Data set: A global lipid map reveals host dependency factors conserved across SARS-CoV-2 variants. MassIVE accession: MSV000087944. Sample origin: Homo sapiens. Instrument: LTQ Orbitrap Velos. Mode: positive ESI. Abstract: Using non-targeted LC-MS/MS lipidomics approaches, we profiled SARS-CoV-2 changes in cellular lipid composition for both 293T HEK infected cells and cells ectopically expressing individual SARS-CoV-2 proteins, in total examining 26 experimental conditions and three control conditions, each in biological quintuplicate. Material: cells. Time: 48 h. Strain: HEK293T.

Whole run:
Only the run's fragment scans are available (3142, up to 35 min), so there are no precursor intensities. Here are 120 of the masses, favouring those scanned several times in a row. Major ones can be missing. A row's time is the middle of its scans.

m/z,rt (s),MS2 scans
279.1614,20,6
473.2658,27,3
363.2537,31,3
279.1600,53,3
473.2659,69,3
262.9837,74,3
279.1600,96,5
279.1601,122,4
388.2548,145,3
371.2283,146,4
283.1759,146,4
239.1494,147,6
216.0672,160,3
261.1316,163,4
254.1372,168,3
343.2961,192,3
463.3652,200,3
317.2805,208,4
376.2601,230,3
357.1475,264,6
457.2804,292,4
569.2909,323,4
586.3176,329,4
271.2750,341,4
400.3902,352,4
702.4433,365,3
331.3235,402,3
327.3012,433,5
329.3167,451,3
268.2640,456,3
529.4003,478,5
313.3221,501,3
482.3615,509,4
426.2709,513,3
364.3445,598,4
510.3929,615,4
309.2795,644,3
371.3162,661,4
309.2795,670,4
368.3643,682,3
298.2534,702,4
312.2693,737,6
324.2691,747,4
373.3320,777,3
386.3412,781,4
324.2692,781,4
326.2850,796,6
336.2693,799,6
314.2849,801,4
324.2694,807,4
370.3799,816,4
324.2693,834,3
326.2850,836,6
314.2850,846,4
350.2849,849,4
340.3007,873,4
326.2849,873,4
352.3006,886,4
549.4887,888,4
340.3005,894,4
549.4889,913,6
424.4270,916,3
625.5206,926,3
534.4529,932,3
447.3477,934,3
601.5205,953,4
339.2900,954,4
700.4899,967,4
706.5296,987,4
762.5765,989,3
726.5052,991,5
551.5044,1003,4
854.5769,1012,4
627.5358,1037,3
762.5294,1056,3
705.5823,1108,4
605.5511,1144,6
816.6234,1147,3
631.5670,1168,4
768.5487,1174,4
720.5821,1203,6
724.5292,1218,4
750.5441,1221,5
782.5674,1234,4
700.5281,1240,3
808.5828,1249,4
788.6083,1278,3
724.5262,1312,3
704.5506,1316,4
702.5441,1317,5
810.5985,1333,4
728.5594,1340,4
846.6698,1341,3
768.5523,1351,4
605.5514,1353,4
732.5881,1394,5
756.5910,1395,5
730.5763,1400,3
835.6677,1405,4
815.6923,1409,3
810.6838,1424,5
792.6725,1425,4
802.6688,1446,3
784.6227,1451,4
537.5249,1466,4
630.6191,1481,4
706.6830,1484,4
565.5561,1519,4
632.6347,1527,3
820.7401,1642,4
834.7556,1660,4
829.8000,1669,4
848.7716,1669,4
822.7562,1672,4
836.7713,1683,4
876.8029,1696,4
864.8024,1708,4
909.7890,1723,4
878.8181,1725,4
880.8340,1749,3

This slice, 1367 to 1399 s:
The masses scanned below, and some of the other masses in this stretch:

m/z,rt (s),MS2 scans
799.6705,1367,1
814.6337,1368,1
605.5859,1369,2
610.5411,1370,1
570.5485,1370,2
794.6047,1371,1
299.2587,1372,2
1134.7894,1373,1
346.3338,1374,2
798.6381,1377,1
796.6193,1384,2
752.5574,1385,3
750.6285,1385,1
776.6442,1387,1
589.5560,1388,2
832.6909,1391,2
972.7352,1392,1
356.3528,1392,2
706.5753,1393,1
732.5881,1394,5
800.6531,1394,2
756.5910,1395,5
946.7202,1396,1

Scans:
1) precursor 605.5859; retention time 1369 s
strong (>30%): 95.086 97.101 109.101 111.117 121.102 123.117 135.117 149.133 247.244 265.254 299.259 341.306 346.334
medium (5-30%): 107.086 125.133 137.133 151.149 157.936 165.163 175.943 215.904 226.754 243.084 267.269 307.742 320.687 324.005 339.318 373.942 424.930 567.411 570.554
Reads as inorganic or metal-containing ion. This scan alone may not settle the call.

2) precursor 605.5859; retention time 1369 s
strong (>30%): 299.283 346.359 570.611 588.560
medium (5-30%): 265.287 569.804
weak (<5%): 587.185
Reads as inorganic or metal-containing ion. This scan alone may not settle the call.

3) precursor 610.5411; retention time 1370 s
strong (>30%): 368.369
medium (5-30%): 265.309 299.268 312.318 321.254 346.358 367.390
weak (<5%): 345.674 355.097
Tentative composition C37H72NO5+. This scan alone may not settle the call.

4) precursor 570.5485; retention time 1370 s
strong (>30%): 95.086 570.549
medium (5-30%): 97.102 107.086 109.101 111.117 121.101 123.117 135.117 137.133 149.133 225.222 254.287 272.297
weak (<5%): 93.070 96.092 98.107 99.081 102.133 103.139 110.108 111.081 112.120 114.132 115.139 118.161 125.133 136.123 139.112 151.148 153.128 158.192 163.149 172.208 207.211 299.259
Low-mass fragments fit 163.149 C12H19+, 151.148 C11H19+, 149.133 C11H17+, 139.112 C9H15O+, 137.133 C10H17+, 135.117 C10H15+, 125.133 C9H17+, 123.117 C9H15+, 121.101 C9H13+, 111.117 C8H15+, 111.081 C7H11O+, 109.101 C8H13+, 107.086 C8H11+, 97.102 C7H13+, 95.086 C7H11+, 93.070 C7H9+. Candidate ion formulas, none certain: C35H72NO4+, score 0.31. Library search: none.

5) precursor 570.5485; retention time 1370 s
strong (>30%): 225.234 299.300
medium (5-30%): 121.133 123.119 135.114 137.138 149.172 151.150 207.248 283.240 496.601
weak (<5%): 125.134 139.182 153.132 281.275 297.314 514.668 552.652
Tentative composition C35H72NO4+. This scan alone may not settle the call. Some main peaks are unassigned, so the spectrum may be mixed.

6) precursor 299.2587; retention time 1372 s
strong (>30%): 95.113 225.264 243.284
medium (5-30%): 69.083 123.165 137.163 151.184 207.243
The ion is C18H35O3+. This scan alone may not settle the call. Some main peaks are unassigned, so the spectrum may be mixed.

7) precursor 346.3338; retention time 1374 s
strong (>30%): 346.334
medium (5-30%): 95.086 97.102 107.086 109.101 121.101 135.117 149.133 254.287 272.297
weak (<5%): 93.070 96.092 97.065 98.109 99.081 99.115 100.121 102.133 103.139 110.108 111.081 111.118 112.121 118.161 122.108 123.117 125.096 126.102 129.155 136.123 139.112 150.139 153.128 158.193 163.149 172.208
Low-mass fragments fit 139.112 C9H15O+, 135.117 C10H15+, 126.102 C6H12N3+, 125.096 C8H13O+, 123.117 C9H15+, 121.101 C9H13+, 111.081 C7H11O+, 109.101 C8H13+, 107.086 C8H11+, 99.081 C6H11O+, 97.102 C7H13+, 97.065 C6H9O+, 95.086 C7H11+, 93.070 C7H9+. No confident formula. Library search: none.

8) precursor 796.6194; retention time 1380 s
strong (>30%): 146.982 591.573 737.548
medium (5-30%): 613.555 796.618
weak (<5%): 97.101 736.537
Tentative composition C44H88NNaO7P+.
Peak formulas, by exact mass:
  796.618 C44H88NNaO7P+ (precursor)
  737.548 C41H79NaO7P+
  591.573 C39H75O3+
  146.982 C2H5NaO4P+

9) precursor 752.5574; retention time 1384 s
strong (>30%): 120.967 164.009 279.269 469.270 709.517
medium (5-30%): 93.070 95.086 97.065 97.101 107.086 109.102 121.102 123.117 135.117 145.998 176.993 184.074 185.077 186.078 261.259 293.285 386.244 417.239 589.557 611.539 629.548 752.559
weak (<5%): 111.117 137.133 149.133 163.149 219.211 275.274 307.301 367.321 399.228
Tentative composition C41H80NNaO7P+. This scan alone may not settle the call.
Peak formulas, by exact mass:
  752.559 C41H80NNaO7P+ (precursor)
  709.517 C39H75NaO7P+
  629.548 C39H74NaO4+
  611.539 C39H72NaO3+
  589.557 C39H73O3+
  469.270 C23H43NaO6P+
  417.239 C19H39NaO6P+
  386.244 C18H38NNaO4P+
  293.285 C20H37O+
  279.269 C19H35O+
  261.259 C19H33+
  176.993 C3H7NaO5P+
  164.009 C2H8NNaO4P+
  149.133 C11H17+
  145.998 C2H6NNaO3P+
  135.117 C10H15+
  123.117 C9H15+
  121.102 C9H13+
  111.117 C8H15+
  109.102 C8H13+
  107.086 C8H11+
  97.101 C7H13+
  97.065 C6H9O+
  95.086 C7H11+
  93.070 C7H9+

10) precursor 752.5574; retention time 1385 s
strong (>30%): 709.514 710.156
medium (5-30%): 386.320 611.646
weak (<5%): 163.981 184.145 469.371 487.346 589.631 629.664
Tentative composition C41H80NNaO7P+. Likely class: Glycerophospholipids. This scan alone may not settle the call.
Peak formulas, by exact mass:
  709.514 C39H75NaO7P+

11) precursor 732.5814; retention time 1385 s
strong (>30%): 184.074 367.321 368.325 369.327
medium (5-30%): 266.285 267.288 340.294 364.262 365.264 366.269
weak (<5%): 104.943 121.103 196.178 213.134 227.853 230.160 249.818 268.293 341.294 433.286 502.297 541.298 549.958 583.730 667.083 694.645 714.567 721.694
Tentative composition C41H81NO7P+. What was isolated is the M+2 isotope of that ion.

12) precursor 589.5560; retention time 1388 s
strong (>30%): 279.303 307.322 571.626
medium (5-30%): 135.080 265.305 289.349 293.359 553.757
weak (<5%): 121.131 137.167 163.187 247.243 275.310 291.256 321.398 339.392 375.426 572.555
Tentative composition C39H73O3+. This scan alone may not settle the call. Some main peaks are unassigned, so the spectrum may be mixed.

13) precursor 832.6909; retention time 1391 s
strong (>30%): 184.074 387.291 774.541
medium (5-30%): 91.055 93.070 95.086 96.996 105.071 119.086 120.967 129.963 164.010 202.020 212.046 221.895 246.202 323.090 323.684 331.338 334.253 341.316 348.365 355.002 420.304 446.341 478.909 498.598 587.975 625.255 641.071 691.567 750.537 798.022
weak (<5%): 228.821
Low-mass fragments fit 119.086 C9H11+, 105.071 C8H9+, 95.086 C7H11+, 93.070 C7H9+, 91.055 C7H7+. No confident formula. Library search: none.

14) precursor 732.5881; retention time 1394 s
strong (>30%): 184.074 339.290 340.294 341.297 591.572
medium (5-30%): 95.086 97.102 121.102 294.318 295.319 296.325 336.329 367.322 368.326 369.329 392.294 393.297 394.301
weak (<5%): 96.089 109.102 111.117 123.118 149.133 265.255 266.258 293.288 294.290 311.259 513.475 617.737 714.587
Tentative composition C41H83NO7P+. Likely class: Glycerophospholipids.
Peak formulas, by exact mass:
  591.572 C39H75O3+
  392.294 C20H43NO4P+
  367.322 C23H43O3+
  339.290 C21H39O3+
  184.074 C5H15NO4P+
  121.102 C9H13+
  109.102 C8H13+
  97.102 C7H13+
  95.086 C7H11+

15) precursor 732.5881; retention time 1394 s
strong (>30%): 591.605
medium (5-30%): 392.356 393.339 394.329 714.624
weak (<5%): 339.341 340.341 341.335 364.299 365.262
Tentative composition C41H83NO7P+. This scan alone may not settle the call.

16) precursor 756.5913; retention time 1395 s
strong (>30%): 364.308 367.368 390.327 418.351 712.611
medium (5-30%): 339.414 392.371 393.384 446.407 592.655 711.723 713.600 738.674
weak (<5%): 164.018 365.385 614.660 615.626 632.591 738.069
Tentative composition C43H83NO7P+. This scan alone may not settle the call.

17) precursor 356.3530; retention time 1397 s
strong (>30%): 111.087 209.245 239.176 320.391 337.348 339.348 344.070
The ion is C22H46NO2+. Some main peaks are unassigned, so the spectrum may be mixed.

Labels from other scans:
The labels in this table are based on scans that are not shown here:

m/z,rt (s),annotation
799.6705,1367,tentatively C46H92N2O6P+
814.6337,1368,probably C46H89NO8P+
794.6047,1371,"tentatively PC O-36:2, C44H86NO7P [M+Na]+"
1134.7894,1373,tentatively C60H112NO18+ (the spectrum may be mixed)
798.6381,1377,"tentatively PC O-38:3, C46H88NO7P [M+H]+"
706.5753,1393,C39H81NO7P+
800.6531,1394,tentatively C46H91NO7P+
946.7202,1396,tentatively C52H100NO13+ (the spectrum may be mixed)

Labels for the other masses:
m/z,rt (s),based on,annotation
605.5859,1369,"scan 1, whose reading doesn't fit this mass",not assigned
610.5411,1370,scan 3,tentatively C37H72NO5+
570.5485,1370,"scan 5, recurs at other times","tentatively C35H72NO4+ (the spectrum may be mixed) (perhaps background, or a peak's tail)"
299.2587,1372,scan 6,probably C18H35O3+ (the spectrum may be mixed)
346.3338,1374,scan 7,not assigned
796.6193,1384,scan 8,tentatively C44H88NNaO7P+
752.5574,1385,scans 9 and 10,tentatively C41H80NNaO7P+
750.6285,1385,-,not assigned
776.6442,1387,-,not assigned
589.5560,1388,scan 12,tentatively C39H73O3+ (the spectrum may be mixed)
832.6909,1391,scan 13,not assigned
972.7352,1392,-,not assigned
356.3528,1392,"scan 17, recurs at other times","probably C22H46NO2+ (the spectrum may be mixed) (perhaps background, or a peak's tail)"
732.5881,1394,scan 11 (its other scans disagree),perhaps an isotope peak of C41H81NO7P+
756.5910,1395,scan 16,tentatively C43H83NO7P+